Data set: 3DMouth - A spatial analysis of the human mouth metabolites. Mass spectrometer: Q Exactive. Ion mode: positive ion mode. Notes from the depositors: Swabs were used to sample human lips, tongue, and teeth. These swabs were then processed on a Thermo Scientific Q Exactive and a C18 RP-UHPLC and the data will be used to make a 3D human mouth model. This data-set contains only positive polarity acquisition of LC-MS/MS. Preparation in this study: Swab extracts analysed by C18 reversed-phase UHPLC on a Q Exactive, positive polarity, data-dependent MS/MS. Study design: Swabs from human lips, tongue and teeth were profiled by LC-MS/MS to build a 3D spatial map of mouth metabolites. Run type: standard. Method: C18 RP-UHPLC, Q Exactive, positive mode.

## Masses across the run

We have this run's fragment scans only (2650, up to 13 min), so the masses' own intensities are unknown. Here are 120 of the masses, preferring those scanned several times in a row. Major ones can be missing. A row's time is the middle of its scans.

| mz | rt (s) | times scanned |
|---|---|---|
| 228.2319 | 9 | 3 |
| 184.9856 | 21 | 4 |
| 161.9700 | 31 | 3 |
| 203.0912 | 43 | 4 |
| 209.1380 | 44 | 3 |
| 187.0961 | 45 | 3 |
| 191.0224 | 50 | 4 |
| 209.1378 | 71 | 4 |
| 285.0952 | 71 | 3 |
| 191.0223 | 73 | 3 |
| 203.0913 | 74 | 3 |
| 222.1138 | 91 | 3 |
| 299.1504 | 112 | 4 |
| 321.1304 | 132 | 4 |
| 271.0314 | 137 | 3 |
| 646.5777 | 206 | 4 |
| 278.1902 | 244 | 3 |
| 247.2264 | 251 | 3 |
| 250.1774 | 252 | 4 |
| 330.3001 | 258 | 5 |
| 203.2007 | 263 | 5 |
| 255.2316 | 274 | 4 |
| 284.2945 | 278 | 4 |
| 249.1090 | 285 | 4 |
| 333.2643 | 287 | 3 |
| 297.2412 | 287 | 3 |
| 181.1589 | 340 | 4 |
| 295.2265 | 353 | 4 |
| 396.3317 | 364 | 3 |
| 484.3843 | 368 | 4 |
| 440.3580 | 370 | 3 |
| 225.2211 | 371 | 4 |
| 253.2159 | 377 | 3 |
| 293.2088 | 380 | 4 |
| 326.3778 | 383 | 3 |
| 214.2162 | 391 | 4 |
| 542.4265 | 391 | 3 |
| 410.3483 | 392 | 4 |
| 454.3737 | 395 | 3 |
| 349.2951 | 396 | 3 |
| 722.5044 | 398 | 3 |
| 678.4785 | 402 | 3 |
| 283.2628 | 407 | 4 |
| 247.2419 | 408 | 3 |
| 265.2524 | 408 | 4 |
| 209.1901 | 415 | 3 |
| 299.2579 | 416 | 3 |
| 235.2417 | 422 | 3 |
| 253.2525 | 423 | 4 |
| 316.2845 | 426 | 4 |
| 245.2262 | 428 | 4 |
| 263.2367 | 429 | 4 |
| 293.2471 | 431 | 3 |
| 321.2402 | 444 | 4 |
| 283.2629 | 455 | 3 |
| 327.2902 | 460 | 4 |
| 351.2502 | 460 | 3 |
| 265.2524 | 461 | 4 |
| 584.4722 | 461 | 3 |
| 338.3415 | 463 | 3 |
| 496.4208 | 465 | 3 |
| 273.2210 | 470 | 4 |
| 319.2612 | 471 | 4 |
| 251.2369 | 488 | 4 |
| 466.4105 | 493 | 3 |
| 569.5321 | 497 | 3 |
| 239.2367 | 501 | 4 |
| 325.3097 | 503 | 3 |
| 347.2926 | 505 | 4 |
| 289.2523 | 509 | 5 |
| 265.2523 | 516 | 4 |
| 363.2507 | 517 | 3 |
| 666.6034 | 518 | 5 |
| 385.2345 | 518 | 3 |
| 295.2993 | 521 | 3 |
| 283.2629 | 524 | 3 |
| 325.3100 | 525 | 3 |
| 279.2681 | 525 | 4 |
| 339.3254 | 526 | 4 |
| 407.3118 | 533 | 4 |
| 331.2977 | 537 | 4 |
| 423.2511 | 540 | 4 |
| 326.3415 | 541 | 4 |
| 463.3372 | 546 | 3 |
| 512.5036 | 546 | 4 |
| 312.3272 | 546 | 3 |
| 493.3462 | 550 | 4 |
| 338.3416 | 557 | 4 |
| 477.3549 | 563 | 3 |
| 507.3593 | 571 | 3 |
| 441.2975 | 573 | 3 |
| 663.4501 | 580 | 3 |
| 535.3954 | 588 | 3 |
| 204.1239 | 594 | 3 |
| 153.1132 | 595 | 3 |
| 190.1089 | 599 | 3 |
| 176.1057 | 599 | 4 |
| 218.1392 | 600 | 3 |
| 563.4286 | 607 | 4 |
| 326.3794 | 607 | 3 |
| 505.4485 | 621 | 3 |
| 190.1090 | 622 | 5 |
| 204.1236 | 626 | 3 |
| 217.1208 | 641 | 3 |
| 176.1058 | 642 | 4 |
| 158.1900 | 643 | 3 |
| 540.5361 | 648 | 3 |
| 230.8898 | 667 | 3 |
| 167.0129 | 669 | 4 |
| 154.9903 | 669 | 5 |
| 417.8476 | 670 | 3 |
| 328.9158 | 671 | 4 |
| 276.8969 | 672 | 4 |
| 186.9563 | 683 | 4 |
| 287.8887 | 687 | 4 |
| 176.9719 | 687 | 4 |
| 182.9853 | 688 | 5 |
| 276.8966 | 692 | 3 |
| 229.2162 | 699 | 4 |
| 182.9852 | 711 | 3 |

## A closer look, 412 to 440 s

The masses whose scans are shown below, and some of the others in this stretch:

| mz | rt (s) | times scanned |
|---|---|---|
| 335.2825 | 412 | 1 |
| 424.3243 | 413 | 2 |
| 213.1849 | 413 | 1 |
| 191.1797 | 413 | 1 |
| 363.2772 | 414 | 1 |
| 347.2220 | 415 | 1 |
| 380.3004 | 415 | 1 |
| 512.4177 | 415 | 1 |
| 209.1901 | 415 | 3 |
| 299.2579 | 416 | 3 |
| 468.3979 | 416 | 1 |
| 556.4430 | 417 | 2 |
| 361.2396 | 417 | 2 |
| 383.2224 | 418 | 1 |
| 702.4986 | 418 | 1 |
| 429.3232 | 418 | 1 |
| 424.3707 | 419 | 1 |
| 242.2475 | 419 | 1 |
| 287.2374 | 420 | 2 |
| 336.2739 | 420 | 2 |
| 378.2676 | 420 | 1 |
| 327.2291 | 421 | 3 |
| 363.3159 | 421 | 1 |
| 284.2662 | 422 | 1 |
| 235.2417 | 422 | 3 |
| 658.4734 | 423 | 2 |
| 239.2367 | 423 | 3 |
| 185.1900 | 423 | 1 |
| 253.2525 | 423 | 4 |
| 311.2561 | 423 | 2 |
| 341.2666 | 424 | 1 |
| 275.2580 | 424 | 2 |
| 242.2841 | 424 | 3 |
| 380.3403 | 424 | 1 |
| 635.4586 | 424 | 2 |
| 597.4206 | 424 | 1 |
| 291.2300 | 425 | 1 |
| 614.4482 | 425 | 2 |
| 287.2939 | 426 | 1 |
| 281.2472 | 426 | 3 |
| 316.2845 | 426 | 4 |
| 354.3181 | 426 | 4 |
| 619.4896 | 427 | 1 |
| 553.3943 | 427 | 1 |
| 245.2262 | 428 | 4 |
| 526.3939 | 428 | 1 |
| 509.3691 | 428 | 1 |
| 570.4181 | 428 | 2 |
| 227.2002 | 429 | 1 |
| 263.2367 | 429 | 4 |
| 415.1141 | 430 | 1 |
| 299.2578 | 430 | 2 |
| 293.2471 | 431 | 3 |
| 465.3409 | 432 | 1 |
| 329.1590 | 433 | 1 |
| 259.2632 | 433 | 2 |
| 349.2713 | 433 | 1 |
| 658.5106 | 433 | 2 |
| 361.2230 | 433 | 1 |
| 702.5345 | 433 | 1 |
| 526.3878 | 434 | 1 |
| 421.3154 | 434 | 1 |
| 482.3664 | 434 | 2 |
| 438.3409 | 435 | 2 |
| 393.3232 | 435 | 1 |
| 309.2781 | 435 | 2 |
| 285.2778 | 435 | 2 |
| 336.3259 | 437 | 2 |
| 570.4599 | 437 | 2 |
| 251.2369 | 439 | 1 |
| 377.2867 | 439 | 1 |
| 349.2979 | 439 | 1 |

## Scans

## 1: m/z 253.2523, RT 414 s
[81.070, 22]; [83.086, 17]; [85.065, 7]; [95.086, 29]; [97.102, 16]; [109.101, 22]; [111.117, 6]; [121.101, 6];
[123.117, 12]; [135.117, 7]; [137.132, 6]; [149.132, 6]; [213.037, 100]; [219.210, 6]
Ion formula C17H33O+; adduct and structure open. Confidence 0.98.
Peak formulas, by exact mass: 219.210 C16H27+ | 137.132 C10H17+ | 135.117 C10H15+ | 121.101 C9H13+ | 111.117 C8H15+ | 109.101 C8H13+ | 97.102 C7H13+ | 95.086 C7H11+ | 85.065 C5H9O+ | 83.086 C6H11+ | 81.070 C6H9+

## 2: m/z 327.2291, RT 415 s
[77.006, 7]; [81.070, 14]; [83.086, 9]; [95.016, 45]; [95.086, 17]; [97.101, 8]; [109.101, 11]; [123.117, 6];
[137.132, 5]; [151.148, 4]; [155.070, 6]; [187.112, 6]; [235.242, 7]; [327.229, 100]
C20H32NaO2+; most likely C20H32O2 as [M+Na]+. No structure assigned. This scan alone may not settle the call. Confidence 0.70.
Peak formulas, by exact mass: 327.229 C20H32NaO2+ precursor | 235.242 C17H31+ (loss of C3HNaO2) | 187.112 C13H15O+ | 151.148 C11H19+ | 137.132 C10H17+ | 109.101 C8H13+ | 97.101 C7H13+ | 95.086 C7H11+ | 83.086 C6H11+ | 81.070 C6H9+

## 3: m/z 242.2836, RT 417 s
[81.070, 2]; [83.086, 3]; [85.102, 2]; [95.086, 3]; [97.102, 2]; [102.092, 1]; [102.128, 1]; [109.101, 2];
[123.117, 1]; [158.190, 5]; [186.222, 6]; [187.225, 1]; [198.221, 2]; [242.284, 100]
Ion formula probably C16H36N+. Confidence 0.85. Class: Organonitrogen compounds.
Peak formulas, by exact mass: 242.284 C16H36N+ precursor | 198.221 C13H28N+ (loss of C3H8) | 186.222 C12H28N+ (loss of C4H8) | 158.190 C10H24N+ (loss of C6H12) | 102.128 C6H16N+ | 97.102 C7H13+ | 85.102 C6H13+ | 83.086 C6H11+

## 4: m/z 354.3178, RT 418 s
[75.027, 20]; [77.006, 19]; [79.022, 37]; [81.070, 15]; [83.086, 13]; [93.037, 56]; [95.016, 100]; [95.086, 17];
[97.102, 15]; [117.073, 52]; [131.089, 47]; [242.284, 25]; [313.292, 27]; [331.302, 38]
Fragments with one fitting formula: 97.102 C7H13+, 95.086 C7H11+, 83.086 C6H11+, 81.070 C6H9+. No formula scored well. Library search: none.

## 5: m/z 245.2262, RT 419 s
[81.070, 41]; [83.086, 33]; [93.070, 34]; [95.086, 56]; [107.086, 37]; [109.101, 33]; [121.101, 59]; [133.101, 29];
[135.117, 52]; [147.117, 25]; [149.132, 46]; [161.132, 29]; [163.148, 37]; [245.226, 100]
Ion formula C18H29+; adduct and structure open. Confidence 1.00.
Peak formulas, by exact mass: 245.226 C18H29+ precursor | 163.148 C12H19+ (loss of C6H10) | 161.132 C12H17+ (loss of C6H12) | 149.132 C11H17+ (loss of C7H12) | 147.117 C11H15+ (loss of C7H14) | 135.117 C10H15+ | 133.101 C10H13+ | 121.101 C9H13+ | 109.101 C8H13+ | 107.086 C8H11+ | 95.086 C7H11+ | 93.070 C7H9+ | 83.086 C6H11+ | 81.070 C6H9+

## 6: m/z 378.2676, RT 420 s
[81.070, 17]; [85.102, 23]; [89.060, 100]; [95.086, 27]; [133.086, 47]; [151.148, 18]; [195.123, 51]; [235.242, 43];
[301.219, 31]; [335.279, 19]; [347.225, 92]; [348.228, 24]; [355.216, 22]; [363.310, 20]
Fragments with one fitting formula: 151.148 C11H19+, 133.086 C6H13O3+, 95.086 C7H11+, 89.060 C4H9O2+, 85.102 C6H13+, 81.070 C6H9+. No formula scored well. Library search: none.

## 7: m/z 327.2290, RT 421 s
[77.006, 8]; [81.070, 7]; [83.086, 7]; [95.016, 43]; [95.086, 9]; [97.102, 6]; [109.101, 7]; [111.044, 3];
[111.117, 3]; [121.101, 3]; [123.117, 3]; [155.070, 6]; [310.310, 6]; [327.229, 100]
Ion formula probably C20H32NaO2+. This scan alone may not settle the call.

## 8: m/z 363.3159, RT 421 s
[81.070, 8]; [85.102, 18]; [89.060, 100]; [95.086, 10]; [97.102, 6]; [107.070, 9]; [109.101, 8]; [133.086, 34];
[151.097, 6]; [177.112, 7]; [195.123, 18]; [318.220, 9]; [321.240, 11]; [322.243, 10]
Fragments with one fitting formula: 133.086 C6H13O3+, 109.101 C8H13+, 107.070 C4H11O3+, 97.102 C7H13+, 95.086 C7H11+, 89.060 C4H9O2+, 85.102 C6H13+, 81.070 C6H9+. No formula scored well. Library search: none.

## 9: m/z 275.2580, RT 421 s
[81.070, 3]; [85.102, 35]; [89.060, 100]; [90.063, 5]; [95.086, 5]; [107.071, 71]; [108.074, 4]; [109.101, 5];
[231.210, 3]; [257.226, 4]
Likely 2-(2-dodecoxyethoxy)ethanol, CCCCCCCCCCCCOCCOCCO or a close isomer (C16H34O3, [M+H]+). Confidence 0.74. Class: Organooxygen compounds.
Peak formulas, by exact mass: 109.101 C8H13+ | 107.071 C4H11O3+ | 95.086 C7H11+ | 85.102 C6H13+

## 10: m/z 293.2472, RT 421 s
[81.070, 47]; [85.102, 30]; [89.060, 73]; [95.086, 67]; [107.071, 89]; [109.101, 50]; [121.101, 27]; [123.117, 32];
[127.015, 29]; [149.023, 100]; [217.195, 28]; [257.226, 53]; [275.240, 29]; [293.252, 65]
Mass differences fit 2 H2O to 257.226. Fragments with one fitting formula: 121.101 C9H13+, 109.101 C8H13+, 95.086 C7H11+, 89.060 C4H9O2+, 85.102 C6H13+, 81.070 C6H9+. No formula scored well. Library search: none.

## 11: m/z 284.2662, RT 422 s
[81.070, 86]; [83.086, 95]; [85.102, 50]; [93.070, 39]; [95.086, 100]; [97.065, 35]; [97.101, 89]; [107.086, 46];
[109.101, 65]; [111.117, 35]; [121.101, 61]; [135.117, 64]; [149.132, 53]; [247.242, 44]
Ion formula C18H35O2+; adduct and structure open. What was isolated is the M+1 isotope of that ion. Confidence 0.97.

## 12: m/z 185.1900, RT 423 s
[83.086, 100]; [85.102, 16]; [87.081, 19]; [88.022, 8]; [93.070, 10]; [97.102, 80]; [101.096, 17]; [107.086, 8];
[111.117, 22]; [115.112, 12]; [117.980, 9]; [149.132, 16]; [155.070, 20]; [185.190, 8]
C12H25O+; most likely C12H24O as [M+H]+. No structure assigned. Confidence 0.87.
Peak formulas, by exact mass: 185.190 C12H25O+ precursor | 115.112 C7H15O+ (loss of C5H10) | 111.117 C8H15+ (loss of C4H10O) | 101.096 C6H13O+ (loss of C6H12) | 97.102 C7H13+ (loss of C5H12O) | 87.081 C5H11O+ (loss of C7H14) | 85.102 C6H13+ | 83.086 C6H11+

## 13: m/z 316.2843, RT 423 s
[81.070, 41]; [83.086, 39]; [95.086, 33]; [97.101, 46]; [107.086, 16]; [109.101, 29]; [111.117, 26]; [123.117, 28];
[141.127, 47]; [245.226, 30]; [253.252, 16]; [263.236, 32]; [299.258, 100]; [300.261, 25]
C18H38NO3+; most likely C18H34O3 as [M+NH4]+. No structure assigned. Confidence 0.97. Class: Fatty Acyls.
Peak formulas, by exact mass: 299.258 C18H35O3+ (loss of NH3) | 263.236 C18H31O+ (loss of 2 H2O + NH3) | 253.252 C17H33O+ (loss of CH5NO2) | 245.226 C18H29+ | 141.127 C9H17O+ | 111.117 C8H15+ | 109.101 C8H13+ | 107.086 C8H11+ | 97.101 C7H13+ | 95.086 C7H11+ | 83.086 C6H11+ | 81.070 C6H9+
Ranked candidates for C18H34O3 [M+NH4]+: FA 18:1+1O, CCCCCCCCC1OC1CCCCCCCC(=O)O: 0.29 | 10-Oxooctadecanoic acid, CCCCCCCCC(=O)CCCCCCCCC(=O)O: 0.25 | 9-Oxooctadecanoic acid, CCCCCCCCCC(=O)CCCCCCCC(=O)O: 0.04 | something else: 0.42

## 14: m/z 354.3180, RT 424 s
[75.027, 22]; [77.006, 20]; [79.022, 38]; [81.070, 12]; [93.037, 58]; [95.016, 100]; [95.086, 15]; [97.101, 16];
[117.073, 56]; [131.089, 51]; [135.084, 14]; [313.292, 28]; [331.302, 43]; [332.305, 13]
Fragments with one fitting formula: 97.101 C7H13+, 95.086 C7H11+, 81.070 C6H9+. No formula scored well. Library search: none.

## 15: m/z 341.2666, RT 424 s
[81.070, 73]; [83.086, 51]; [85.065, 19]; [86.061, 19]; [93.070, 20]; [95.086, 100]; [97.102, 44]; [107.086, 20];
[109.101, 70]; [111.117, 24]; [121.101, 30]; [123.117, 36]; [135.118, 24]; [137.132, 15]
Fragments with one fitting formula: 137.132 C10H17+, 121.101 C9H13+, 111.117 C8H15+, 109.101 C8H13+, 107.086 C8H11+, 97.102 C7H13+, 95.086 C7H11+, 93.070 C7H9+, 86.061 C4H8NO+, 85.065 C5H9O+, 83.086 C6H11+, 81.070 C6H9+. No formula scored well. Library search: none.

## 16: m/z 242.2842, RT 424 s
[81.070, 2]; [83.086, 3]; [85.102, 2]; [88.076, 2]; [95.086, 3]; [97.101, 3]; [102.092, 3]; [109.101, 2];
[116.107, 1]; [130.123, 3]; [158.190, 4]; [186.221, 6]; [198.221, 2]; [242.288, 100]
Mass differences fit C4H8 to 186.221. Formula candidates: C16H36N+ 0.66. Assuming C16H36N+: assigned ions: 198.221 C13H28N+, 186.221 C12H28N+, 158.190 C10H24N+, 97.101 C7H13+, 85.102 C6H13+, 83.086 C6H11+. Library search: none.

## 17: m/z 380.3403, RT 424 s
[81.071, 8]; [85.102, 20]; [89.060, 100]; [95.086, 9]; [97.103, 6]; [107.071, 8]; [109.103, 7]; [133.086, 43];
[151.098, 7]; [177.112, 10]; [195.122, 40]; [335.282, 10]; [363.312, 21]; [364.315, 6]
Fragments with one fitting formula: 151.098 C7H11N4+, 133.086 C6H13O3+, 107.071 C4H11O3+, 95.086 C7H11+, 89.060 C4H9O2+, 85.102 C6H13+. No formula scored well. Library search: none.

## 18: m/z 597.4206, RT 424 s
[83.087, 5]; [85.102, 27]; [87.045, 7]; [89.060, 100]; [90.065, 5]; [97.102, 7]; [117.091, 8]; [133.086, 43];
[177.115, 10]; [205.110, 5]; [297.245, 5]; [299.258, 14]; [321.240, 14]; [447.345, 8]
C30H61O11+; most likely C30H60O11 as [M+H]+. No structure assigned. Confidence 0.80.
Peak formulas, by exact mass: 299.258 C18H35O3+ | 133.086 C6H13O3+ | 117.091 C6H13O2+ | 97.102 C7H13+ | 89.060 C4H9O2+ | 85.102 C6H13+

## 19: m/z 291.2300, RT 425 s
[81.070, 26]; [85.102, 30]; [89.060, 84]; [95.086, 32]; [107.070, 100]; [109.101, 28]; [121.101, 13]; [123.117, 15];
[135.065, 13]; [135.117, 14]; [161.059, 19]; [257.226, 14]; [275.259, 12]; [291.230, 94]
Fragments with one fitting formula: 135.117 C10H15+, 121.101 C9H13+, 109.101 C8H13+, 107.070 C4H11O3+, 95.086 C7H11+, 89.060 C4H9O2+, 85.102 C6H13+, 81.070 C6H9+. No formula scored well. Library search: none.

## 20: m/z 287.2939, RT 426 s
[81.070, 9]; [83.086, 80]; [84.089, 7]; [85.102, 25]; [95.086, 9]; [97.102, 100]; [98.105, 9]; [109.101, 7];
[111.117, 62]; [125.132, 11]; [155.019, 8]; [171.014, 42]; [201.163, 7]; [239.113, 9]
C18H39O2+; most likely C18H38O2 as [M+H]+. No structure assigned. Confidence 0.91. Class: Fatty Acyls.
Peak formulas, by exact mass: 125.132 C9H17+ | 111.117 C8H15+ | 109.101 C8H13+ | 97.102 C7H13+ | 95.086 C7H11+ | 85.102 C6H13+ | 83.086 C6H11+ | 81.070 C6H9+
Ranked candidates for C18H38O2 [M+H]+: octadecane-1,7-diol, CCCCCCCCCCCC(O)CCCCCCO: 0.07 | octadecane-1,12-diol, CCCCCCC(O)CCCCCCCCCCCO: 0.07 | octadecane-1,8-diol, CCCCCCCCCCC(O)CCCCCCCO: 0.06 | octadecane-1,11-diol, CCCCCCCC(O)CCCCCCCCCCO: 0.05 | something else: 0.75

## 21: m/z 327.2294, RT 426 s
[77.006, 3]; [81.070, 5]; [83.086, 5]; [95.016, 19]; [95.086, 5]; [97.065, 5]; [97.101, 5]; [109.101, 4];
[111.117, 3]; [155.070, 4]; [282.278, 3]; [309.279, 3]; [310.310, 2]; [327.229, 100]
Ion formula probably C20H32NaO2+. Another ion of the same compound would help confirm this. Confidence 0.80.
Peak formulas, by exact mass: 327.229 C20H32NaO2+ precursor | 111.117 C8H15+ | 109.101 C8H13+ | 97.101 C7H13+ | 97.065 C6H9O+ | 95.086 C7H11+ | 83.086 C6H11+ | 81.070 C6H9+

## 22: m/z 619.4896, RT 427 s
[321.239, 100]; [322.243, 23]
Comes out with scan 13, and together they fit one molecule, C18H34O3, as [M+NH4]+ there and [2M+Na]+ here. The ion is then C36H68NaO6+.
Peak formulas, by exact mass: 321.239 C18H34NaO3+

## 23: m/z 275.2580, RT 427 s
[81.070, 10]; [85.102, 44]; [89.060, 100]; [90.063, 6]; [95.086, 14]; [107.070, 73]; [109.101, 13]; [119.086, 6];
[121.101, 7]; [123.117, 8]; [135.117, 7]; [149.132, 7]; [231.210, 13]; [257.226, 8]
Likely 2-(2-dodecoxyethoxy)ethanol, CCCCCCCCCCCCOCCOCCO or a close isomer (C16H34O3, [M+H]+). Confidence 0.71. Class: Organooxygen compounds.
Peak formulas, by exact mass: 149.132 C11H17+ | 135.117 C10H15+ | 121.101 C9H13+ | 109.101 C8H13+ | 107.070 C4H11O3+ | 95.086 C7H11+ | 85.102 C6H13+ | 81.070 C6H9+

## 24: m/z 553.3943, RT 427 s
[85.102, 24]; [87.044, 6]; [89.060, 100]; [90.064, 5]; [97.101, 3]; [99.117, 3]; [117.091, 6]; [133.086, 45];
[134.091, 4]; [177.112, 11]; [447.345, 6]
Ion formula probably C28H57O10+. Confidence 0.80.
Peak formulas, by exact mass: 177.112 C8H17O4+ | 133.086 C6H13O3+ | 117.091 C6H13O2+ | 89.060 C4H9O2+ | 87.044 C4H7O2+ | 85.102 C6H13+

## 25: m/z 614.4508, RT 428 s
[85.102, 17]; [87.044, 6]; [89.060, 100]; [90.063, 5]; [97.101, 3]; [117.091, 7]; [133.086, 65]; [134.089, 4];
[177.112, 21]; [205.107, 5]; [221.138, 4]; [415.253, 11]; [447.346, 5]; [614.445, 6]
Appears at about the same time as scan 18, and the two masses fit one molecule, C30H60O11, as [M+H]+ there and [M+NH4]+ here. Without that clue: Fragments with one fitting formula: 117.091 C6H13O2+, 89.060 C4H9O2+, 87.044 C4H7O2+, 85.102 C6H13+. No formula scored well. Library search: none.

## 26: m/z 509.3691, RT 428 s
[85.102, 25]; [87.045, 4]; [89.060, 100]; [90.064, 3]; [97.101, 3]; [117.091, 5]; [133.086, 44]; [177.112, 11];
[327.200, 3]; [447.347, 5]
Ion formula probably C26H53O9+. Confidence 0.67.
Peak formulas, by exact mass: 177.112 C8H17O4+ | 133.086 C6H13O3+ | 117.091 C6H13O2+ | 89.060 C4H9O2+ | 87.045 C4H7O2+ | 85.102 C6H13+

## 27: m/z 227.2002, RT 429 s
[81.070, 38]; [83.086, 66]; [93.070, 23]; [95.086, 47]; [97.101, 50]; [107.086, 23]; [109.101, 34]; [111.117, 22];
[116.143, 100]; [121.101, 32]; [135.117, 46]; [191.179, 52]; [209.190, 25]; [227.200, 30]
C14H27O2+; most likely C14H26O2 as [M+H]+. No structure assigned. Confidence 0.94.
Peak formulas, by exact mass: 227.200 C14H27O2+ precursor | 209.190 C14H25O+ (loss of H2O) | 191.179 C14H23+ (loss of 2 H2O) | 121.101 C9H13+ | 111.117 C8H15+ | 109.101 C8H13+ | 107.086 C8H11+ | 97.101 C7H13+ | 95.086 C7H11+ | 93.070 C7H9+ | 83.086 C6H11+ | 81.070 C6H9+
Ranked candidates: delta-Tetradecalactone, CCCCCCCCCC1CCCC(=O)O1 as [M+H]+: 0.11 | gamma-Tetradecalactone, CCCCCCCCCCC1CCC(=O)O1 as [M+H]+: 0.07 | hydroxytetradecanoate, CCCCCCCCCCCC(O)CC(=O)O as [M+H-H2O]+: 0.06 | something else: 0.76

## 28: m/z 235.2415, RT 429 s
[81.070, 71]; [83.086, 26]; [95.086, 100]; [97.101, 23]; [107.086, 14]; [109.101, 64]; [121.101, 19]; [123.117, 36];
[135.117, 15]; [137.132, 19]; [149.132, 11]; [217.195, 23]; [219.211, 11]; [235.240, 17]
Ion formula C17H31+; adduct and structure open. Confidence 1.00.
Peak formulas, by exact mass: 235.240 C17H31+ precursor | 219.211 C16H27+ (loss of CH4) | 149.132 C11H17+ (loss of C6H14) | 137.132 C10H17+ (loss of C7H14) | 135.117 C10H15+ | 121.101 C9H13+ | 109.101 C8H13+ | 107.086 C8H11+ | 97.101 C7H13+ | 95.086 C7H11+ | 83.086 C6H11+ | 81.070 C6H9+

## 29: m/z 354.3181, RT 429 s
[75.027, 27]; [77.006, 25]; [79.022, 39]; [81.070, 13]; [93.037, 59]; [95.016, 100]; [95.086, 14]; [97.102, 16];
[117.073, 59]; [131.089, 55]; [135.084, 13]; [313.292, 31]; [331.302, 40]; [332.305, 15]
Fragments with one fitting formula: 97.102 C7H13+, 95.086 C7H11+, 81.070 C6H9+. No formula scored well. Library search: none.

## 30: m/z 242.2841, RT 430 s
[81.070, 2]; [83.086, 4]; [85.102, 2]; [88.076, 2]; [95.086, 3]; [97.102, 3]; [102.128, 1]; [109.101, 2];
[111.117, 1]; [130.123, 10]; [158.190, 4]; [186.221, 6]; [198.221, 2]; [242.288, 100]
Mass differences fit C4H8 to 186.221. Fragments with one fitting formula: 158.190 C10H24N+, 102.128 C6H16N+, 85.102 C6H13+. No formula scored well. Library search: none.

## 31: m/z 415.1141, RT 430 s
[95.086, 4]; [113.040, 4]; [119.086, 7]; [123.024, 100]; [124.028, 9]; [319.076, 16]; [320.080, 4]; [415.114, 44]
C26H17F2O3+; most likely C26H16F2O3 as [M+H]+. No structure assigned. Confidence 0.92. Class: Benzene and substituted derivatives.
Peak formulas, by exact mass: 415.114 C26H17F2O3+ precursor | 123.024 C7H4FO+ | 113.040 C6H6FO+

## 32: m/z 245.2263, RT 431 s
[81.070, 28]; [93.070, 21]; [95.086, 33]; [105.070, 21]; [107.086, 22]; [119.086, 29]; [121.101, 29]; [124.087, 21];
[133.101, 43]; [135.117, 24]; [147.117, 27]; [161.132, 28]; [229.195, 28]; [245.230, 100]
Fragments with one fitting formula: 161.132 C12H17+, 147.117 C11H15+, 135.117 C10H15+, 133.101 C10H13+, 121.101 C9H13+, 119.086 C9H11+, 107.086 C8H11+, 105.070 C8H9+, 95.086 C7H11+, 93.070 C7H9+, 81.070 C6H9+. No formula scored well. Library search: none.

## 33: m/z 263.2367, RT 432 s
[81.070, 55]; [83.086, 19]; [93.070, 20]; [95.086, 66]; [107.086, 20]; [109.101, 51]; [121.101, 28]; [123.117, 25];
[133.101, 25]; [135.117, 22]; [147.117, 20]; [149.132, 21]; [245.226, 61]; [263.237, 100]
Appears at about the same time as scan 13, and together they fit one molecule, C18H34O3, as [M+NH4]+ there and [M+H-2H2O]+ here. The ion is then C18H31O+.
Peak formulas, by exact mass: 263.237 C18H31O+ precursor | 245.226 C18H29+ (loss of H2O) | 149.132 C11H17+ | 147.117 C11H15+ | 135.117 C10H15+ | 133.101 C10H13+ | 121.101 C9H13+ | 109.101 C8H13+ | 107.086 C8H11+ | 95.086 C7H11+ | 93.070 C7H9+ | 83.086 C6H11+ | 81.070 C6H9+

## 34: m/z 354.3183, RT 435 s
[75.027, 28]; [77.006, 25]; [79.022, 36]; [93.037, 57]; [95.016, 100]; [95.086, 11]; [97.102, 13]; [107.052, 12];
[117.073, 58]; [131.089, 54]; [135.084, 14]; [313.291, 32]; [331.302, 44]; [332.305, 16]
Fragments with one fitting formula: 97.102 C7H13+, 95.086 C7H11+. No formula scored well. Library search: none.

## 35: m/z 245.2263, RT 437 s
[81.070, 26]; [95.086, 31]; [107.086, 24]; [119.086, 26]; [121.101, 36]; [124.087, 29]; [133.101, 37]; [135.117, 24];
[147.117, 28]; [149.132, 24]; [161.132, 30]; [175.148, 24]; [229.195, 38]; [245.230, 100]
Fragments with one fitting formula: 161.132 C12H17+, 149.132 C11H17+, 147.117 C11H15+, 135.117 C10H15+, 133.101 C10H13+, 121.101 C9H13+, 119.086 C9H11+, 107.086 C8H11+, 95.086 C7H11+, 81.070 C6H9+. No formula scored well. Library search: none.

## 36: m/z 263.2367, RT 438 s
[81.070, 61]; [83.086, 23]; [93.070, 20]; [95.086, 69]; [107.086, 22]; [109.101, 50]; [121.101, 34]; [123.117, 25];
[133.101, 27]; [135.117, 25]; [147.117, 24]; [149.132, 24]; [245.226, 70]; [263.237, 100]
This mass peaks at the same time as that of scan 13, and the two masses fit one molecule, C18H34O3, as [M+NH4]+ there and [M+H-2H2O]+ here. The ion is then C18H31O+.
Peak formulas, by exact mass: 263.237 C18H31O+ precursor | 245.226 C18H29+ (loss of H2O) | 149.132 C11H17+ | 147.117 C11H15+ | 135.117 C10H15+ | 133.101 C10H13+ | 121.101 C9H13+ | 109.101 C8H13+ | 107.086 C8H11+ | 95.086 C7H11+ | 93.070 C7H9+ | 83.086 C6H11+ | 81.070 C6H9+

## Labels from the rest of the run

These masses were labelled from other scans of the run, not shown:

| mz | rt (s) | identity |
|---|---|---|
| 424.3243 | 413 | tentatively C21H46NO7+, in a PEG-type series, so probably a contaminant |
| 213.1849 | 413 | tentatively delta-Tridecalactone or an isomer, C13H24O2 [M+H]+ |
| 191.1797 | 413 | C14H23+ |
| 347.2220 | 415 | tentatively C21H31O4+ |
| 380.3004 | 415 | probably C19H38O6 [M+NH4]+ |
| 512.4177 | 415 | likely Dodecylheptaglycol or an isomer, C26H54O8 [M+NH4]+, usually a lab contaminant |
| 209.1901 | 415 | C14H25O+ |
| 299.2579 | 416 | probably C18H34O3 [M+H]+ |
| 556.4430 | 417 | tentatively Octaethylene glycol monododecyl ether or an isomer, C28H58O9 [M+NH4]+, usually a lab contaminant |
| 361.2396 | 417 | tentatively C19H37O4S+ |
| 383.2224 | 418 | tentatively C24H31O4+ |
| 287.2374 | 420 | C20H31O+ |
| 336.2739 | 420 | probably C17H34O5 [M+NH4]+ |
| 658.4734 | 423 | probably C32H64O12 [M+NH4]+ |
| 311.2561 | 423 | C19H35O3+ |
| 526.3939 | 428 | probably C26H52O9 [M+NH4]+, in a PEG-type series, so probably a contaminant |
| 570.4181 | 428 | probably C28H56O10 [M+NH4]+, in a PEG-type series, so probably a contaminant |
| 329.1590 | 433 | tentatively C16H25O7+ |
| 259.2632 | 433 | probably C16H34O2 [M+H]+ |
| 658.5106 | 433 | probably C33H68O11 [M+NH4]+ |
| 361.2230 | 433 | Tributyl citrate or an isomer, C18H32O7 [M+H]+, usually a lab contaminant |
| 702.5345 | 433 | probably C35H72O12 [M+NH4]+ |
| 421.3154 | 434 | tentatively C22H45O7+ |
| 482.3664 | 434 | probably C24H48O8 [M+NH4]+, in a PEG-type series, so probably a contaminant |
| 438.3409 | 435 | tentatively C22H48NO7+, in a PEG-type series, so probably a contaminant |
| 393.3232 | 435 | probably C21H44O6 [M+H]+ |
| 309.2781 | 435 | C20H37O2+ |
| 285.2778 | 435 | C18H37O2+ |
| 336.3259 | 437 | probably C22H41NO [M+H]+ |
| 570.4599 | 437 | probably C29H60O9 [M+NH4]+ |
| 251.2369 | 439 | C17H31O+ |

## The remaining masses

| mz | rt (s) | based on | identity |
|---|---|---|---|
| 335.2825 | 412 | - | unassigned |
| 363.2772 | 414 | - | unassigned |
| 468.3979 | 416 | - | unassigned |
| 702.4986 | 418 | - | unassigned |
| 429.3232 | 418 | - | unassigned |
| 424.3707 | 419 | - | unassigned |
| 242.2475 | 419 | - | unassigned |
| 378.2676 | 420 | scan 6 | unassigned |
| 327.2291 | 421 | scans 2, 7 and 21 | probably C20H32O2 [M+Na]+ |
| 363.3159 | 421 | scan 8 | unassigned |
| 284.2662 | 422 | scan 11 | perhaps an isotope peak of C18H35O2+ |
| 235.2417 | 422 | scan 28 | C17H31+ |
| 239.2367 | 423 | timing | probably [M+H-2H2O]+ of the molecule that gives 275.2580 (likely 2-(2-dodecoxyethoxy)ethanol or an isomer), usually a lab contaminant |
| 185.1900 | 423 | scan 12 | probably C12H24O [M+H]+ |
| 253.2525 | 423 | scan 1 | C17H33O+ |
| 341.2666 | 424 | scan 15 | unassigned |
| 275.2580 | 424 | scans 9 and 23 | likely 2-(2-dodecoxyethoxy)ethanol or an isomer, C16H34O3 [M+H]+, usually a lab contaminant |
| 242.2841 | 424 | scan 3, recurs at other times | tentatively C16H36N+ (perhaps background, or a peak's tail) |
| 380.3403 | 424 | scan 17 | unassigned |
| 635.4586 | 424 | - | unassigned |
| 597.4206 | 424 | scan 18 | probably C30H60O11 [M+H]+ |
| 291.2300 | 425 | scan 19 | unassigned |
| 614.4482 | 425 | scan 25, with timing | probably [M+NH4]+ of the molecule that gives 597.4206 (C30H60O11) |
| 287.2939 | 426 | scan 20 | probably C18H38O2 [M+H]+ |
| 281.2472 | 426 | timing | probably [M+H-H2O]+ of the molecule that gives 316.2845 (C18H34O3) |
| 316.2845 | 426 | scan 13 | probably C18H34O3 [M+NH4]+ |
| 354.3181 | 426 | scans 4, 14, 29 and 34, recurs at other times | unassigned (perhaps background, or a peak's tail) |
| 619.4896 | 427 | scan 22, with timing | probably [2M+Na]+ of the molecule that gives 316.2845 (C18H34O3) |
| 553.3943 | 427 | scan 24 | tentatively C28H57O10+ |
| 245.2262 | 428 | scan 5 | C18H29+ |
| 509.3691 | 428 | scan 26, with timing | probably [M+H]+ of the molecule that gives 526.3939 (C26H52O9), in a PEG-type series, so probably a contaminant |
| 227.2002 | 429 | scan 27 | probably C14H26O2 [M+H]+ |
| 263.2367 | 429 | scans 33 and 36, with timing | probably [M+H-2H2O]+ of the molecule that gives 316.2845 (C18H34O3) |
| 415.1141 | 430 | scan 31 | probably C26H16F2O3 [M+H]+ |
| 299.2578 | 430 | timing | probably [M+H]+ of the molecule that gives 316.2845 (C18H34O3) |
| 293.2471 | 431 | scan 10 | unassigned |
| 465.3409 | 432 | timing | probably [M+H]+ of the molecule that gives 482.3664 (C24H48O8), in a PEG-type series, so probably a contaminant |
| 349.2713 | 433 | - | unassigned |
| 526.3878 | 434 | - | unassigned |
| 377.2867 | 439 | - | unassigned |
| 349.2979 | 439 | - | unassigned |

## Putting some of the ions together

- At 424 s, 2 masses probably come from one molecule, likely 2-(2-dodecoxyethoxy)ethanol or an isomer (C16H34O3), usually a lab contaminant: 275.2580 [M+H]+ and 239.2367 [M+H-2H2O]+.
- At 424 s, 2 masses probably come from one molecule, C30H60O11: 597.4206 [M+H]+ and 614.4482 [M+NH4]+.
- At 426 s, 5 masses probably come from one molecule, C18H34O3: 316.2845 [M+NH4]+, 299.2578 [M+H]+, 281.2472 [M+H-H2O]+, 263.2367 [M+H-2H2O]+ and 619.4896 [2M+Na]+.
- At 428 s, 2 masses probably come from one molecule, C26H52O9, in a PEG-type series, so probably a contaminant: 526.3939 [M+NH4]+ and 509.3691 [M+H]+.
- At 434 s, 2 masses probably come from one molecule, C24H48O8, in a PEG-type series, so probably a contaminant: 482.3664 [M+NH4]+ and 465.3409 [M+H]+.